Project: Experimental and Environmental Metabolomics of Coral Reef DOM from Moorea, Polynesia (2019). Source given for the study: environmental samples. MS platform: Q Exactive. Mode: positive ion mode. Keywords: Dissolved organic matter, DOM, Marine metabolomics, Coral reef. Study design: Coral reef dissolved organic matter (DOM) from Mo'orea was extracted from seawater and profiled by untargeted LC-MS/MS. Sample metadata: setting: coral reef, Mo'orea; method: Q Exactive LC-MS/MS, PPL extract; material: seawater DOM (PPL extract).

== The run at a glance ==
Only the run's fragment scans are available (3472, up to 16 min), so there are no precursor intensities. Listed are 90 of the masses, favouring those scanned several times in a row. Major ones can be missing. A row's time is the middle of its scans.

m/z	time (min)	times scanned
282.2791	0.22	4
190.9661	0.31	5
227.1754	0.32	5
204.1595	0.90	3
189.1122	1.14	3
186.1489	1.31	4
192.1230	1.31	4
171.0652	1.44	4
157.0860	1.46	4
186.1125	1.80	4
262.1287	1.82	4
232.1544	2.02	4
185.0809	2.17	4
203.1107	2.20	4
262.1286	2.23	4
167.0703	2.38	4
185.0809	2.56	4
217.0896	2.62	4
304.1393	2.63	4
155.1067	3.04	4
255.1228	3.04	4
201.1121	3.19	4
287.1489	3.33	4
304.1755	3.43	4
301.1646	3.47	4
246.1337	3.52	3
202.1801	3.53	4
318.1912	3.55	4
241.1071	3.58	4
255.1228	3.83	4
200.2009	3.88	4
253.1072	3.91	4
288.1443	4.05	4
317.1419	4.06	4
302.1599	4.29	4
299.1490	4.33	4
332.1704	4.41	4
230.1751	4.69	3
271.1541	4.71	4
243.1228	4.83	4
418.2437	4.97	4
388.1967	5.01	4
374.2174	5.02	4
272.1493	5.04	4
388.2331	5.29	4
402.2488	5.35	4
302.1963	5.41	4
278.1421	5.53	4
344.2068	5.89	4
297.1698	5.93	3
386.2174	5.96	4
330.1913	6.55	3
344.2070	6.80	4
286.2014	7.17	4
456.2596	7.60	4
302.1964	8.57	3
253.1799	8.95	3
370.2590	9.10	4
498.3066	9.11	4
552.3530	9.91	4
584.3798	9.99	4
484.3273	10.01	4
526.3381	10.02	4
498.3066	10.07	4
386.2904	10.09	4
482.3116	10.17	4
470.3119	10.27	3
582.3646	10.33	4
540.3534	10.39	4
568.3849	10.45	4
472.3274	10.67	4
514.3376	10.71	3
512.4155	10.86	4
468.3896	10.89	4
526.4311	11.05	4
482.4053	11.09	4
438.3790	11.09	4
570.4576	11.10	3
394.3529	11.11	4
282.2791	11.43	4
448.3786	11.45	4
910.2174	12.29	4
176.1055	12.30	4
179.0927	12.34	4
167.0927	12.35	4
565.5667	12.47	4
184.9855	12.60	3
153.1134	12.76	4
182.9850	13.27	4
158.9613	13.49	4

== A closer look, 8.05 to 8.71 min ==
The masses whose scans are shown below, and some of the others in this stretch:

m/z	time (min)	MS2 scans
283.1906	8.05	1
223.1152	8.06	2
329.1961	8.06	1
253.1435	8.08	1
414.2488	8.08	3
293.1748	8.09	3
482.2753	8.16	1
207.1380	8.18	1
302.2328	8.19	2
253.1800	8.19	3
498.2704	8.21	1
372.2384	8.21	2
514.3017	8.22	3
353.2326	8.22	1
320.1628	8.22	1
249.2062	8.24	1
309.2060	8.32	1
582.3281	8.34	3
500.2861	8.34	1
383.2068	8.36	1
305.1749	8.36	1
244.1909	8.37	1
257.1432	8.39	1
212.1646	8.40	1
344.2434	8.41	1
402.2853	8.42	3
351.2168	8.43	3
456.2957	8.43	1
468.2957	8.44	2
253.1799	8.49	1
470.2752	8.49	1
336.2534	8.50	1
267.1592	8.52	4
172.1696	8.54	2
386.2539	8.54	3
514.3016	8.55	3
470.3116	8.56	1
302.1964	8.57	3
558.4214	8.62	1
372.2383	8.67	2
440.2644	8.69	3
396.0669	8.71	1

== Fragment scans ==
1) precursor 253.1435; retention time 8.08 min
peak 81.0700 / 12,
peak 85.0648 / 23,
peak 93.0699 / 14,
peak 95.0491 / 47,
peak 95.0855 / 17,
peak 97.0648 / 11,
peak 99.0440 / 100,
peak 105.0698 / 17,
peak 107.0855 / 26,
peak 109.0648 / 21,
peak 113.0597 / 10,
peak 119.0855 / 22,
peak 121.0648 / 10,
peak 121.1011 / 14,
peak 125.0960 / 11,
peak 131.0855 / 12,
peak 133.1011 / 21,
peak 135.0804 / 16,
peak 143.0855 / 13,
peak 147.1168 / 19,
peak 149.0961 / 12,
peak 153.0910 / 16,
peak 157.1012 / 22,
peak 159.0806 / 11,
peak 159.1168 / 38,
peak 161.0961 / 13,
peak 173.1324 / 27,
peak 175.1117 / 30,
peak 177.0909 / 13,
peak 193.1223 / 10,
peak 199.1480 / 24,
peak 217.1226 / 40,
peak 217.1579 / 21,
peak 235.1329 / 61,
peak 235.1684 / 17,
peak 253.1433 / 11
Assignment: Ion formula C14H21O4+; adduct and structure open. Estimated probability 0.99.
Fragment ions: m/z 253.1433 precursor; m/z 235.1329 C14H19O3+ (loss of H2O); m/z 217.1226 C14H17O2+ (loss of 2 H2O); m/z 193.1223 C12H17O2+ (loss of C2H4O2); m/z 177.0909 C11H13O2+ (loss of C3H8O2); m/z 175.1117 C12H15O+ (loss of C2H6O3); m/z 173.1324 C13H17+ (loss of CH4O4); m/z 161.0961 C11H13O+ (loss of C3H8O3); m/z 159.1168 C12H15+ (loss of C2H6O4); m/z 159.0806 C11H11O+; m/z 157.1012 C12H13+; m/z 147.1168 C11H15+; m/z 143.0855 C11H11+; m/z 131.0855 C10H11+; m/z 119.0855 C9H11+; m/z 113.0597 C6H9O2+; m/z 109.0648 C7H9O+; m/z 107.0855 C8H11+; m/z 105.0698 C8H9+; m/z 99.0440 C5H7O2+; m/z 97.0648 C6H9O+; m/z 95.0855 C7H11+; m/z 95.0491 C6H7O+; m/z 93.0699 C7H9+; m/z 85.0648 C5H9O+; m/z 81.0700 C6H9+

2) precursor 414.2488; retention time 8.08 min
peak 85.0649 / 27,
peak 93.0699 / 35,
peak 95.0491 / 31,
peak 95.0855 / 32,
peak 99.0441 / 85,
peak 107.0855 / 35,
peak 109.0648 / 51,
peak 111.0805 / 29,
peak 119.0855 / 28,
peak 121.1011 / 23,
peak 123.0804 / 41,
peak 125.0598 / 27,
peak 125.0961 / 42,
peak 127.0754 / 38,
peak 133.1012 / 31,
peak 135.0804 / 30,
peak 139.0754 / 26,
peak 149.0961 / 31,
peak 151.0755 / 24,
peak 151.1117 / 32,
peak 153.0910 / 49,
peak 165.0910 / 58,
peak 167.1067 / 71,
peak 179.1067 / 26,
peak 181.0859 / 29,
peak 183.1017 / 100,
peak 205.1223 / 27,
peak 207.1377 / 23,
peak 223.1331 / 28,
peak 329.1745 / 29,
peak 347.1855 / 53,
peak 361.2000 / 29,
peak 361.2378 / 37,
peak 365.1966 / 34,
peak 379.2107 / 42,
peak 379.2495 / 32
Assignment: Ion C21H36NO7+, likely [M+NH4]+ of C21H32O7; structure open. Estimated probability 0.98.
Fragment ions: m/z 379.2107 C21H31O6+ (loss of H2O + NH3); m/z 365.1966 C20H29O6+; m/z 361.2000 C21H29O5+ (loss of 2 H2O + NH3); m/z 347.1855 C20H27O5+; m/z 329.1745 C20H25O4+; m/z 223.1331 C13H19O3+; m/z 207.1377 C13H19O2+; m/z 205.1223 C13H17O2+; m/z 181.0859 C10H13O3+; m/z 179.1067 C11H15O2+; m/z 151.1117 C10H15O+; m/z 119.0855 C9H11+; m/z 111.0805 C7H11O+; m/z 109.0648 C7H9O+; m/z 107.0855 C8H11+; m/z 99.0441 C5H7O2+; m/z 95.0855 C7H11+; m/z 95.0491 C6H7O+; m/z 93.0699 C7H9+; m/z 85.0649 C5H9O+

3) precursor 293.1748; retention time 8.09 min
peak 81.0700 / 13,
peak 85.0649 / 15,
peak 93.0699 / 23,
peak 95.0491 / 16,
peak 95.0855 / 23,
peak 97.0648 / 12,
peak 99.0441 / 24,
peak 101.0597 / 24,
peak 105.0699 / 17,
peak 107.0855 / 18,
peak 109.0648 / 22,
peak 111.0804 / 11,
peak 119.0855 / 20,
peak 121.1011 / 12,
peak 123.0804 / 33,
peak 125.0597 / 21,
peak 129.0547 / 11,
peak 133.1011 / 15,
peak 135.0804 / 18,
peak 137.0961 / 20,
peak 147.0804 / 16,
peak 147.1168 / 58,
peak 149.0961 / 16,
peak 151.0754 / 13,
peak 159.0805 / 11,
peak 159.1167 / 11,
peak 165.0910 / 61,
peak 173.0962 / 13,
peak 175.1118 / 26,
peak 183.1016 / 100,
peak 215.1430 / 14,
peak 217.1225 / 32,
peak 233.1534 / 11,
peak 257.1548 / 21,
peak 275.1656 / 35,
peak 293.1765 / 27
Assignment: Ion formula C17H25O4+; adduct and structure open. Estimated probability 1.00.
Fragment ions: m/z 293.1765 precursor; m/z 233.1534 C15H21O2+ (loss of C2H4O2); m/z 217.1225 C14H17O2+ (loss of C3H8O2); m/z 215.1430 C15H19O+ (loss of C2H6O3); m/z 175.1118 C12H15O+; m/z 173.0962 C12H13O+; m/z 159.1167 C12H15+; m/z 159.0805 C11H11O+; m/z 147.1168 C11H15+; m/z 147.0804 C10H11O+; m/z 129.0547 C6H9O3+; m/z 119.0855 C9H11+; m/z 111.0804 C7H11O+; m/z 109.0648 C7H9O+; m/z 107.0855 C8H11+; m/z 105.0699 C8H9+; m/z 101.0597 C5H9O2+; m/z 99.0441 C5H7O2+; m/z 97.0648 C6H9O+; m/z 95.0855 C7H11+; m/z 95.0491 C6H7O+; m/z 93.0699 C7H9+; m/z 85.0649 C5H9O+; m/z 81.0700 C6H9+

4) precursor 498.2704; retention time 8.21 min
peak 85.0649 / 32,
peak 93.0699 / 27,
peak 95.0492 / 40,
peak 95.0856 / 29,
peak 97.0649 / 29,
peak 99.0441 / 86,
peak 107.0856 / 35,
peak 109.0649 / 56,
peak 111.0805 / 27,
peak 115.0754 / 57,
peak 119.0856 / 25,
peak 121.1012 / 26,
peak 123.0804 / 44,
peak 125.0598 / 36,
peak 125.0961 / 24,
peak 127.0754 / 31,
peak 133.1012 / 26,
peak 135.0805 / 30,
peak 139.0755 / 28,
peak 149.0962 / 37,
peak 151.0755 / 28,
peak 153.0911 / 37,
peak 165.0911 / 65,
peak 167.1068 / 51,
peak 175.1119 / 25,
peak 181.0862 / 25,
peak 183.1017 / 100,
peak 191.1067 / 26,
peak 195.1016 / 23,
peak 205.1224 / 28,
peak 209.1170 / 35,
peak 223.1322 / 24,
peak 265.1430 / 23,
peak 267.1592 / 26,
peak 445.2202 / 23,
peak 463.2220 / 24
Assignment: Tentative composition C25H40NO9+. Estimated probability 0.84.
Fragment ions: m/z 267.1592 C15H23O4+; m/z 265.1430 C15H21O4+; m/z 223.1322 C13H19O3+; m/z 209.1170 C12H17O3+; m/z 205.1224 C13H17O2+; m/z 195.1016 C11H15O3+; m/z 191.1067 C12H15O2+; m/z 181.0862 C10H13O3+; m/z 175.1119 C12H15O+; m/z 119.0856 C9H11+; m/z 115.0754 C6H11O2+; m/z 111.0805 C7H11O+; m/z 109.0649 C7H9O+; m/z 107.0856 C8H11+; m/z 99.0441 C5H7O2+; m/z 97.0649 C6H9O+; m/z 95.0856 C7H11+; m/z 95.0492 C6H7O+; m/z 93.0699 C7H9+; m/z 85.0649 C5H9O+

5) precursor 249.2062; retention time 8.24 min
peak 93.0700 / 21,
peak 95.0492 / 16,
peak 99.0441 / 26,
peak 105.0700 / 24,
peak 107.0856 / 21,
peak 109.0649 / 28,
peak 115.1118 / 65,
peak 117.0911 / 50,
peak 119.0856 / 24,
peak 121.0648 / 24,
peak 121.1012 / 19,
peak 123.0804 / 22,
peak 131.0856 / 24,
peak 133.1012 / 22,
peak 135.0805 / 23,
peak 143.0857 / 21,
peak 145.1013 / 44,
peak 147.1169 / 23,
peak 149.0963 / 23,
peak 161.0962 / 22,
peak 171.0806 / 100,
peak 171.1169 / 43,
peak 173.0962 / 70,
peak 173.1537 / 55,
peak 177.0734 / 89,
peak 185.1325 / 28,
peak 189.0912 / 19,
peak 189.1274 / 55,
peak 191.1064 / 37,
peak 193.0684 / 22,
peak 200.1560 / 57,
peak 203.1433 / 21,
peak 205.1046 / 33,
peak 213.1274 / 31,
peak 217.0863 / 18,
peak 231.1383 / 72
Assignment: Tentative composition C13H29O4+. This scan alone may not settle the call. Some main peaks are unassigned, so the spectrum may be mixed.

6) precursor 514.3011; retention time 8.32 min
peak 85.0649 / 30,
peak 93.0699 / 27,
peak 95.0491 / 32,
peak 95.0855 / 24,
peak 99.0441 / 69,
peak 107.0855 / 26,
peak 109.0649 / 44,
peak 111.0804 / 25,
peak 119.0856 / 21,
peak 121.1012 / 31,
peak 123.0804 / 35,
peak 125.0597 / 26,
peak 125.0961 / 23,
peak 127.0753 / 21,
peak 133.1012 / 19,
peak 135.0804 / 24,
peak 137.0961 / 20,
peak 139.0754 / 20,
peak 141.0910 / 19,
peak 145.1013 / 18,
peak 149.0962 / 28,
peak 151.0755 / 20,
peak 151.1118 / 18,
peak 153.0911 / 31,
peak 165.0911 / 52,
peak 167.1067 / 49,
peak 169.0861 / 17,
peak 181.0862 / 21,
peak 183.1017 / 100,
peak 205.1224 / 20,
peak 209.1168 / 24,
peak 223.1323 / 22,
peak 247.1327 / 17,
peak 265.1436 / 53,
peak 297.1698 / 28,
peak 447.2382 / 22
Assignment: Ion C26H44NO9+, likely [M+NH4]+ of C26H40O9; structure open. Estimated probability 0.87.
Fragment ions: m/z 447.2382 C25H35O7+; m/z 297.1698 C16H25O5+; m/z 265.1436 C15H21O4+; m/z 247.1327 C15H19O3+; m/z 223.1323 C13H19O3+; m/z 209.1168 C12H17O3+; m/z 205.1224 C13H17O2+; m/z 181.0862 C10H13O3+; m/z 169.0861 C9H13O3+; m/z 151.1118 C10H15O+; m/z 141.0910 C8H13O2+; m/z 119.0856 C9H11+; m/z 111.0804 C7H11O+; m/z 109.0649 C7H9O+; m/z 107.0855 C8H11+; m/z 99.0441 C5H7O2+; m/z 95.0855 C7H11+; m/z 95.0491 C6H7O+; m/z 93.0699 C7H9+; m/z 85.0649 C5H9O+

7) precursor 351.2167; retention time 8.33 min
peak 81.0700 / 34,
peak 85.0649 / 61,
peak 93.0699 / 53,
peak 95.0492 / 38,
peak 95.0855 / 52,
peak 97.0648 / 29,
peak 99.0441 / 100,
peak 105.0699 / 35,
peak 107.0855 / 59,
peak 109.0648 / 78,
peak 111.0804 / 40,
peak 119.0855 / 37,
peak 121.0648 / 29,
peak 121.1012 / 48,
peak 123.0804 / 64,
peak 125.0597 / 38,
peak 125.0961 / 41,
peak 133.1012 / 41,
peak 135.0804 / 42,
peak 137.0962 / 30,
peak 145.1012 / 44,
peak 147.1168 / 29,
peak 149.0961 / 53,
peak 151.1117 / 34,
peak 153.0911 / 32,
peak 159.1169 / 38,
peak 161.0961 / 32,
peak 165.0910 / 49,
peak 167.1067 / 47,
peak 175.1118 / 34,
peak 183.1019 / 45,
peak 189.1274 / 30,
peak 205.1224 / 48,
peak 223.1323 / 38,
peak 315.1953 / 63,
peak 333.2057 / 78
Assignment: Ion formula C20H31O5+; adduct and structure open. This scan alone may not settle the call. Estimated probability 0.98.
Fragment ions: m/z 333.2057 C20H29O4+ (loss of H2O); m/z 315.1953 C20H27O3+ (loss of 2 H2O); m/z 223.1323 C13H19O3+; m/z 205.1224 C13H17O2+; m/z 189.1274 C13H17O+; m/z 175.1118 C12H15O+; m/z 161.0961 C11H13O+; m/z 159.1169 C12H15+; m/z 151.1117 C10H15O+; m/z 147.1168 C11H15+; m/z 119.0855 C9H11+; m/z 111.0804 C7H11O+; m/z 109.0648 C7H9O+; m/z 107.0855 C8H11+; m/z 105.0699 C8H9+; m/z 99.0441 C5H7O2+; m/z 97.0648 C6H9O+; m/z 95.0855 C7H11+; m/z 95.0492 C6H7O+; m/z 93.0699 C7H9+; m/z 85.0649 C5H9O+; m/z 81.0700 C6H9+

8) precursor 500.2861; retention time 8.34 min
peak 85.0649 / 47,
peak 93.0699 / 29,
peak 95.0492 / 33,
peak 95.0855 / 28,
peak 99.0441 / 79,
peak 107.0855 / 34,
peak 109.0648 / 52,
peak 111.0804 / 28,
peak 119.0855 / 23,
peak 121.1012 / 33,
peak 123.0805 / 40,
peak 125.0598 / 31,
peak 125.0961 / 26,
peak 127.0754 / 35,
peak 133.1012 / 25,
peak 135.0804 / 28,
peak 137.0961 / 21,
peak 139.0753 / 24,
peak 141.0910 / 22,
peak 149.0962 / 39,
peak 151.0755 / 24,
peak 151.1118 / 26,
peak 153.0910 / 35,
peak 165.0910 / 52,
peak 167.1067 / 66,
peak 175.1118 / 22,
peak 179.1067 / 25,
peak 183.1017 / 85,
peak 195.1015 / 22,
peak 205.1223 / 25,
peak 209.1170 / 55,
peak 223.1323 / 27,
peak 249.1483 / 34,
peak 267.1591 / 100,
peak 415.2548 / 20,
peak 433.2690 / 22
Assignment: Tentative composition C25H42NO9+. Another ion of the same compound would help confirm this. Estimated probability 0.81.
Fragment ions: m/z 267.1591 C15H23O4+; m/z 249.1483 C15H21O3+; m/z 223.1323 C13H19O3+; m/z 209.1170 C12H17O3+; m/z 205.1223 C13H17O2+; m/z 195.1015 C11H15O3+; m/z 179.1067 C11H15O2+; m/z 175.1118 C12H15O+; m/z 151.1118 C10H15O+; m/z 141.0910 C8H13O2+; m/z 119.0855 C9H11+; m/z 111.0804 C7H11O+; m/z 109.0648 C7H9O+; m/z 107.0855 C8H11+; m/z 99.0441 C5H7O2+; m/z 95.0855 C7H11+; m/z 95.0492 C6H7O+; m/z 93.0699 C7H9+; m/z 85.0649 C5H9O+

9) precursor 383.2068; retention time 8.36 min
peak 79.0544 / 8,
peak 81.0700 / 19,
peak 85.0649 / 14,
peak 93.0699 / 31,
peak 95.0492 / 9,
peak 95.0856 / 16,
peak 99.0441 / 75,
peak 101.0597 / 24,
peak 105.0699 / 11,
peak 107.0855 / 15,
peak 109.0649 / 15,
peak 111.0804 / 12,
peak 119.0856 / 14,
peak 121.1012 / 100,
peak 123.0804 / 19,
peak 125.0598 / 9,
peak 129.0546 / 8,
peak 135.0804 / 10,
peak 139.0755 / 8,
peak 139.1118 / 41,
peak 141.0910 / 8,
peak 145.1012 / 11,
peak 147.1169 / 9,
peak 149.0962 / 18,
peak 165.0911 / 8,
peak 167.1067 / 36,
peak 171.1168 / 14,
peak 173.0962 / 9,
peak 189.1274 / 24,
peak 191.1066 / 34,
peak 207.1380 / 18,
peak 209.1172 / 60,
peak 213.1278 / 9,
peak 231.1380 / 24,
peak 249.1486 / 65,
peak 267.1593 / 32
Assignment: Ion C20H31O7+, likely [M+H]+ of C20H30O7; structure open. Estimated probability 0.87.
Fragment ions: m/z 267.1593 C15H23O4+; m/z 249.1486 C15H21O3+; m/z 231.1380 C15H19O2+; m/z 209.1172 C12H17O3+; m/z 207.1380 C13H19O2+; m/z 191.1066 C12H15O2+; m/z 189.1274 C13H17O+; m/z 173.0962 C12H13O+; m/z 171.1168 C13H15+; m/z 147.1169 C11H15+; m/z 141.0910 C8H13O2+; m/z 139.1118 C9H15O+; m/z 129.0546 C6H9O3+; m/z 119.0856 C9H11+; m/z 111.0804 C7H11O+; m/z 109.0649 C7H9O+; m/z 107.0855 C8H11+; m/z 105.0699 C8H9+; m/z 101.0597 C5H9O2+; m/z 99.0441 C5H7O2+; m/z 95.0856 C7H11+; m/z 95.0492 C6H7O+; m/z 93.0699 C7H9+; m/z 85.0649 C5H9O+; m/z 81.0700 C6H9+; m/z 79.0544 C6H7+

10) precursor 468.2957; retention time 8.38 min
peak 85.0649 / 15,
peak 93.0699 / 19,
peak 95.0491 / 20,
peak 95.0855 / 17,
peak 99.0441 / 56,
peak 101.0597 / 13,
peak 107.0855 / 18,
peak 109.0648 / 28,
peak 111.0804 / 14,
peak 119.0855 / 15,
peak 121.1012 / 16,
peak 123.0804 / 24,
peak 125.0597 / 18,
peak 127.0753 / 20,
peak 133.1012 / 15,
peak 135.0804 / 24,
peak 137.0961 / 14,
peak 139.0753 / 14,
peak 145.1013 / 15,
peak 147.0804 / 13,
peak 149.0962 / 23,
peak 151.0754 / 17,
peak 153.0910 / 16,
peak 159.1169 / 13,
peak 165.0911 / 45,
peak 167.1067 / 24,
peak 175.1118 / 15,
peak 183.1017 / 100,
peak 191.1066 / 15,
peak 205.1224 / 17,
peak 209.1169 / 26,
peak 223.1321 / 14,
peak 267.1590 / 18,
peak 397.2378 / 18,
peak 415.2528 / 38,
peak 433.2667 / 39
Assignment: Ion C25H42NO7+, likely [M+NH4]+ of C25H38O7; structure open. Estimated probability 0.87.
Fragment ions: m/z 397.2378 C25H33O4+; m/z 267.1590 C15H23O4+; m/z 223.1321 C13H19O3+; m/z 209.1169 C12H17O3+; m/z 205.1224 C13H17O2+; m/z 191.1066 C12H15O2+; m/z 175.1118 C12H15O+; m/z 159.1169 C12H15+; m/z 147.0804 C10H11O+; m/z 119.0855 C9H11+; m/z 111.0804 C7H11O+; m/z 109.0648 C7H9O+; m/z 107.0855 C8H11+; m/z 101.0597 C5H9O2+; m/z 99.0441 C5H7O2+; m/z 95.0855 C7H11+; m/z 95.0491 C6H7O+; m/z 93.0699 C7H9+; m/z 85.0649 C5H9O+

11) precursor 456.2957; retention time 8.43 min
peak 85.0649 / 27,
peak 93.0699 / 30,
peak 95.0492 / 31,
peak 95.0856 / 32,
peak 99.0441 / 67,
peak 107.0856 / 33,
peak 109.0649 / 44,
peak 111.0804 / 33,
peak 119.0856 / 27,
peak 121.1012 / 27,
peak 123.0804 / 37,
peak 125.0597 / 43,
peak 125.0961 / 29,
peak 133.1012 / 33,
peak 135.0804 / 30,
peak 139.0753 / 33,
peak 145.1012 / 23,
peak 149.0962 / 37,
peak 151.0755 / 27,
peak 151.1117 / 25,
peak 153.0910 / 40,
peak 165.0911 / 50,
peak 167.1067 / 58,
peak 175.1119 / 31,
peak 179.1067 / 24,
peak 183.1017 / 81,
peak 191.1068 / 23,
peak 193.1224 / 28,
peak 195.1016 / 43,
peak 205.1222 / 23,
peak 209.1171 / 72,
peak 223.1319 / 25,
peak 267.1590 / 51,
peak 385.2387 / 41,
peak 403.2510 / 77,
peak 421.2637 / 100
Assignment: Ion C24H42NO7+, likely [M+NH4]+ of C24H38O7; structure open. Estimated probability 0.90.
Fragment ions: m/z 385.2387 C24H33O4+; m/z 267.1590 C15H23O4+; m/z 209.1171 C12H17O3+; m/z 205.1222 C13H17O2+; m/z 195.1016 C11H15O3+; m/z 193.1224 C12H17O2+; m/z 191.1068 C12H15O2+; m/z 179.1067 C11H15O2+; m/z 175.1119 C12H15O+; m/z 151.1117 C10H15O+; m/z 119.0856 C9H11+; m/z 111.0804 C7H11O+; m/z 109.0649 C7H9O+; m/z 107.0856 C8H11+; m/z 99.0441 C5H7O2+; m/z 95.0856 C7H11+; m/z 95.0492 C6H7O+; m/z 93.0699 C7H9+; m/z 85.0649 C5H9O+

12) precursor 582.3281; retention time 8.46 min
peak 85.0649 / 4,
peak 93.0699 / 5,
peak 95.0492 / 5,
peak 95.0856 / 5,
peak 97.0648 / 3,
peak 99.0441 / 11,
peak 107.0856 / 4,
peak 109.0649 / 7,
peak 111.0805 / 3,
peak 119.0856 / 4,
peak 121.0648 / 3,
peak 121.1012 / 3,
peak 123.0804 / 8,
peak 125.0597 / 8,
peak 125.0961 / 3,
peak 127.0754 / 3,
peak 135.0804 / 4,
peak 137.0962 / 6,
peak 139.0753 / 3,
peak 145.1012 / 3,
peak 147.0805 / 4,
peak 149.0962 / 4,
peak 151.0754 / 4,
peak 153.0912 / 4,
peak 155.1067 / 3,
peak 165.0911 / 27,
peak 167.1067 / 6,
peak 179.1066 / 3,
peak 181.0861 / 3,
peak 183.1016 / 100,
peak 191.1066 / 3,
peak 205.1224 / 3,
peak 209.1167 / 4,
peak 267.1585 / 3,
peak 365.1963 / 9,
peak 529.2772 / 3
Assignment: Ion C30H48NO10+, likely [M+NH4]+ of C30H44O10; structure open. Estimated probability 0.96.
Fragment ions: m/z 365.1963 C20H29O6+; m/z 109.0649 C7H9O+; m/z 107.0856 C8H11+; m/z 99.0441 C5H7O2+; m/z 95.0856 C7H11+; m/z 95.0492 C6H7O+; m/z 93.0699 C7H9+

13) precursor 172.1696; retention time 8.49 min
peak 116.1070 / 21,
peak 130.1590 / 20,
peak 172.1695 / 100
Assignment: Ion C10H22NO+, likely [M+H]+ of C10H21NO; structure open. Estimated probability 0.99. Likely class: Carboxylic acids and derivatives.
Fragment ions: m/z 172.1695 precursor; m/z 130.1590 C8H20N+ (loss of C2H2O); m/z 116.1070 C6H14NO+ (loss of C4H8)
Candidates for C10H21NO [M+H]+, with the chance of each: N,N-Dibutylacetamide, CCCCN(CCCC)C(C)=O 0.39; none of these 0.61

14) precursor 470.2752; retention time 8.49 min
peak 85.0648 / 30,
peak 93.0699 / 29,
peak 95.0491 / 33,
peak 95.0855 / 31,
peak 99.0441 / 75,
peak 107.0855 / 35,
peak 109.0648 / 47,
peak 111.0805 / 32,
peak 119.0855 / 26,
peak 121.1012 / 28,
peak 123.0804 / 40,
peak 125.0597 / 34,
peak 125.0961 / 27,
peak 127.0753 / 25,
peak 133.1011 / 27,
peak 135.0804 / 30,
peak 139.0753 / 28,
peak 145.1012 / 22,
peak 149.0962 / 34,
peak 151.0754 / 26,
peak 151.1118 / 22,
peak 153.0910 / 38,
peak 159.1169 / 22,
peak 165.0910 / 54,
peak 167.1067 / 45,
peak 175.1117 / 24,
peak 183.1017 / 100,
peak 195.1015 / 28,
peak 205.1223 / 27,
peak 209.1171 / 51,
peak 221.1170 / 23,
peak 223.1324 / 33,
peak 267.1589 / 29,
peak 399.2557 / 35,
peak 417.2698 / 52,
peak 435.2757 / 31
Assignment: Ion C24H40NO8+, likely [M+NH4]+ of C24H36O8; structure open. Estimated probability 0.79.
Fragment ions: m/z 267.1589 C15H23O4+; m/z 223.1324 C13H19O3+; m/z 221.1170 C13H17O3+; m/z 209.1171 C12H17O3+; m/z 205.1223 C13H17O2+; m/z 195.1015 C11H15O3+; m/z 175.1117 C12H15O+; m/z 159.1169 C12H15+; m/z 151.1118 C10H15O+; m/z 119.0855 C9H11+; m/z 111.0805 C7H11O+; m/z 109.0648 C7H9O+; m/z 107.0855 C8H11+; m/z 99.0441 C5H7O2+; m/z 95.0855 C7H11+; m/z 95.0491 C6H7O+; m/z 93.0699 C7H9+; m/z 85.0648 C5H9O+

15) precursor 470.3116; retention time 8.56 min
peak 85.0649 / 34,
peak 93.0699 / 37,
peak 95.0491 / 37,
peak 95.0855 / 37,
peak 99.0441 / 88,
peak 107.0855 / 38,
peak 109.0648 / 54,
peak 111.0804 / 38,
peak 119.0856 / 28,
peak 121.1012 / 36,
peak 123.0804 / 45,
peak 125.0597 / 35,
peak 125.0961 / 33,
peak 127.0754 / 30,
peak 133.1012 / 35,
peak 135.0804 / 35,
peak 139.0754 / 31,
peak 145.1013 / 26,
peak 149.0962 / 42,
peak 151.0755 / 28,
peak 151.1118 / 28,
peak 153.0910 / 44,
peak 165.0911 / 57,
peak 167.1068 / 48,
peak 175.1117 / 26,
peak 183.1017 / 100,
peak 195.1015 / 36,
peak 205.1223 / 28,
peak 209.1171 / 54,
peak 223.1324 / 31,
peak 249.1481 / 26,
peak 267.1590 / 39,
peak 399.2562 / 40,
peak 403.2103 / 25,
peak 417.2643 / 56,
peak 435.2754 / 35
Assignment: Ion C25H44NO7+, likely [M+NH4]+ of C25H40O7; structure open. Estimated probability 0.90.
Fragment ions: m/z 435.2754 C25H39O6+ (loss of H2O + NH3); m/z 417.2643 C25H37O5+ (loss of 2 H2O + NH3); m/z 267.1590 C15H23O4+; m/z 249.1481 C15H21O3+; m/z 223.1324 C13H19O3+; m/z 209.1171 C12H17O3+; m/z 205.1223 C13H17O2+; m/z 195.1015 C11H15O3+; m/z 175.1117 C12H15O+; m/z 151.1118 C10H15O+; m/z 119.0856 C9H11+; m/z 111.0804 C7H11O+; m/z 109.0648 C7H9O+; m/z 107.0855 C8H11+; m/z 99.0441 C5H7O2+; m/z 95.0855 C7H11+; m/z 95.0491 C6H7O+; m/z 93.0699 C7H9+; m/z 85.0649 C5H9O+

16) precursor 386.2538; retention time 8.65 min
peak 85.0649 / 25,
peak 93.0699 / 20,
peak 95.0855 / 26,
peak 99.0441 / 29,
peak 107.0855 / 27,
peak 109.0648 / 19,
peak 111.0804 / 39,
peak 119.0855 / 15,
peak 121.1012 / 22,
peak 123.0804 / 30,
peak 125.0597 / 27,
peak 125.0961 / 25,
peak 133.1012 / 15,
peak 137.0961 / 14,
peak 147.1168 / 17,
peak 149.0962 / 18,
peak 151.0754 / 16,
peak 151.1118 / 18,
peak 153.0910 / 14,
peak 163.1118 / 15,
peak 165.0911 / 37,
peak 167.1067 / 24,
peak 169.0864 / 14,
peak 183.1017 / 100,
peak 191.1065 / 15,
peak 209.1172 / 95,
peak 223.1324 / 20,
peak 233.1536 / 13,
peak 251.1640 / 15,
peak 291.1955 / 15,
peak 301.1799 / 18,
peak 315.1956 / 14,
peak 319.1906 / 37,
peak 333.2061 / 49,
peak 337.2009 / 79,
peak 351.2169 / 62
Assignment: Ion formula C20H36NO6+; adduct and structure open. Estimated probability 1.00.
Fragment ions: m/z 351.2169 C20H31O5+ (loss of H2O + NH3); m/z 337.2009 C19H29O5+; m/z 333.2061 C20H29O4+ (loss of 2 H2O + NH3); m/z 319.1906 C19H27O4+; m/z 315.1956 C20H27O3+; m/z 301.1799 C19H25O3+; m/z 291.1955 C18H27O3+; m/z 251.1640 C15H23O3+; m/z 223.1324 C13H19O3+; m/z 209.1172 C12H17O3+; m/z 191.1065 C12H15O2+; m/z 169.0864 C9H13O3+; m/z 163.1118 C11H15O+; m/z 151.1118 C10H15O+; m/z 147.1168 C11H15+; m/z 119.0855 C9H11+; m/z 111.0804 C7H11O+; m/z 109.0648 C7H9O+; m/z 107.0855 C8H11+; m/z 99.0441 C5H7O2+; m/z 95.0855 C7H11+; m/z 93.0699 C7H9+; m/z 85.0649 C5H9O+

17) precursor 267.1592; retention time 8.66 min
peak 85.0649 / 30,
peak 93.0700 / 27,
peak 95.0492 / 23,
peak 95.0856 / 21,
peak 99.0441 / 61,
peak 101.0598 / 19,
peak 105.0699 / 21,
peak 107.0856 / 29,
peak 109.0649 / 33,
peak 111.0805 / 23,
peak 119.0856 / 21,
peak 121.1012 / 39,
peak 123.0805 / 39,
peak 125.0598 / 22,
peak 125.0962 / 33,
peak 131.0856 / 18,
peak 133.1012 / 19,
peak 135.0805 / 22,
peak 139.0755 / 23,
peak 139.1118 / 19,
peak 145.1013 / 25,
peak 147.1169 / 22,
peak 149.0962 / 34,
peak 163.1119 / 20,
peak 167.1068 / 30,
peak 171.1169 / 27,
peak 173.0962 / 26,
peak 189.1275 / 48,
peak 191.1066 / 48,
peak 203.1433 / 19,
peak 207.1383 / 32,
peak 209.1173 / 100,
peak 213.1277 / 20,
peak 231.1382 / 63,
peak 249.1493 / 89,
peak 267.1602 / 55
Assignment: Ion formula C15H23O4+; adduct and structure open. Estimated probability 1.00.
Fragment ions: m/z 267.1602 precursor; m/z 249.1493 C15H21O3+ (loss of H2O); m/z 231.1382 C15H19O2+ (loss of 2 H2O); m/z 213.1277 C15H17O+ (loss of 3 H2O); m/z 209.1173 C12H17O3+ (loss of C3H6O); m/z 207.1383 C13H19O2+ (loss of C2H4O2); m/z 203.1433 C14H19O+ (loss of CH2O2 + H2O); m/z 191.1066 C12H15O2+ (loss of C3H8O2); m/z 189.1275 C13H17O+ (loss of C2H6O3); m/z 173.0962 C12H13O+; m/z 171.1169 C13H15+; m/z 163.1119 C11H15O+; m/z 147.1169 C11H15+; m/z 139.1118 C9H15O+; m/z 131.0856 C10H11+; m/z 119.0856 C9H11+; m/z 111.0805 C7H11O+; m/z 109.0649 C7H9O+; m/z 107.0856 C8H11+; m/z 105.0699 C8H9+; m/z 101.0598 C5H9O2+; m/z 99.0441 C5H7O2+; m/z 95.0856 C7H11+; m/z 95.0492 C6H7O+; m/z 93.0700 C7H9+; m/z 85.0649 C5H9O+

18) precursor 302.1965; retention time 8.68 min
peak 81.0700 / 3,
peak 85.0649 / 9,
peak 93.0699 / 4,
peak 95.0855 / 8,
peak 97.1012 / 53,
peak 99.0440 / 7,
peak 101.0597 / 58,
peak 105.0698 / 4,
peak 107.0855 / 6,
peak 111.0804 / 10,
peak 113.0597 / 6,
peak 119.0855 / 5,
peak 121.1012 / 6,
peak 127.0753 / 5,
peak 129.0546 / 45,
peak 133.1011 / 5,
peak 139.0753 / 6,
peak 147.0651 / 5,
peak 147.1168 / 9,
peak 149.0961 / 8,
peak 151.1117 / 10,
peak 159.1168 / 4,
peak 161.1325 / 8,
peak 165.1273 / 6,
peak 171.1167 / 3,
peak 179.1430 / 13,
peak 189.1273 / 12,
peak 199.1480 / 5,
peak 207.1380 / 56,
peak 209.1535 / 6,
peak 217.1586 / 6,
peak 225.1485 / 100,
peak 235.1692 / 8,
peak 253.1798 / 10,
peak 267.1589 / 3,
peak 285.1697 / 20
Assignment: Ion formula C15H28NO5+; adduct and structure open. Estimated probability 1.00.
Fragment ions: m/z 285.1697 C15H25O5+ (loss of NH3); m/z 225.1485 C13H21O3+ (loss of C2H7NO2); m/z 209.1535 C13H21O2+ (loss of C2H7NO3); m/z 207.1380 C13H19O2+; m/z 189.1273 C13H17O+; m/z 179.1430 C12H19O+; m/z 165.1273 C11H17O+; m/z 161.1325 C12H17+; m/z 151.1117 C10H15O+; m/z 147.1168 C11H15+; m/z 147.0651 C6H11O4+; m/z 129.0546 C6H9O3+; m/z 119.0855 C9H11+; m/z 113.0597 C6H9O2+; m/z 111.0804 C7H11O+; m/z 107.0855 C8H11+; m/z 101.0597 C5H9O2+; m/z 99.0440 C5H7O2+; m/z 97.1012 C7H13+; m/z 95.0855 C7H11+; m/z 93.0699 C7H9+; m/z 85.0649 C5H9O+

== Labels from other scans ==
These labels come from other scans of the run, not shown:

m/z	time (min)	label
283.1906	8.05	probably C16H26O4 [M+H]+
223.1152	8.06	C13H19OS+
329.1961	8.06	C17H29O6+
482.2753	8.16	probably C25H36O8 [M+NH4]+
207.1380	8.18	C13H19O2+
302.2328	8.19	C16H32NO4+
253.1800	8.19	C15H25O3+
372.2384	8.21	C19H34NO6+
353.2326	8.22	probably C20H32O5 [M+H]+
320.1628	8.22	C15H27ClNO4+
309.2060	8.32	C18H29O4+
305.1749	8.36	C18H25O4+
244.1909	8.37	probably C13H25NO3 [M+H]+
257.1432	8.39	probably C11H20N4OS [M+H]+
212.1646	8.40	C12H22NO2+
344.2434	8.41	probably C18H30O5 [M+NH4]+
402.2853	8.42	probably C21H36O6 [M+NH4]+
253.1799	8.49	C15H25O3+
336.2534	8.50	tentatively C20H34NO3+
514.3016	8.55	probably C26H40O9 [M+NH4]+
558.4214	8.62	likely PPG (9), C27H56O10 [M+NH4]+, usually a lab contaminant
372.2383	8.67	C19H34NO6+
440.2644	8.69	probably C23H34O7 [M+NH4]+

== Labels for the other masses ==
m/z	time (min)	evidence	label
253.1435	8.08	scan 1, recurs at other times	C14H21O4+ (perhaps background, or a peak's tail)
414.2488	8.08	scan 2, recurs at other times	probably C21H32O7 [M+NH4]+ (perhaps background, or a peak's tail)
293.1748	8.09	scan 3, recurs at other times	C17H25O4+ (perhaps background, or a peak's tail)
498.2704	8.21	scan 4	tentatively C25H40NO9+
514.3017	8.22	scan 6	probably C26H40O9 [M+NH4]+
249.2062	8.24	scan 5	tentatively C13H29O4+ (the spectrum may be mixed)
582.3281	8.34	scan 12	probably C30H44O10 [M+NH4]+
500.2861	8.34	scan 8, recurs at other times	tentatively C25H42NO9+ (perhaps background, or a peak's tail)
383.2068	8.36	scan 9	probably C20H30O7 [M+H]+
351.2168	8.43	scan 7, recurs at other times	probably C20H31O5+ (perhaps background, or a peak's tail)
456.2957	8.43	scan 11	probably C24H38O7 [M+NH4]+
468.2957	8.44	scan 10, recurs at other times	probably C25H38O7 [M+NH4]+ (perhaps background, or a peak's tail)
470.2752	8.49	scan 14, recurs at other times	probably C24H36O8 [M+NH4]+ (perhaps background, or a peak's tail)
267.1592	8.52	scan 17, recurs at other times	C15H23O4+ (perhaps background, or a peak's tail)
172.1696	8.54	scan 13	probably C10H21NO [M+H]+
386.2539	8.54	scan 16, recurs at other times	C20H36NO6+ (perhaps background, or a peak's tail)
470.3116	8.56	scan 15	probably C25H40O7 [M+NH4]+
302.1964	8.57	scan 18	C15H28NO5+
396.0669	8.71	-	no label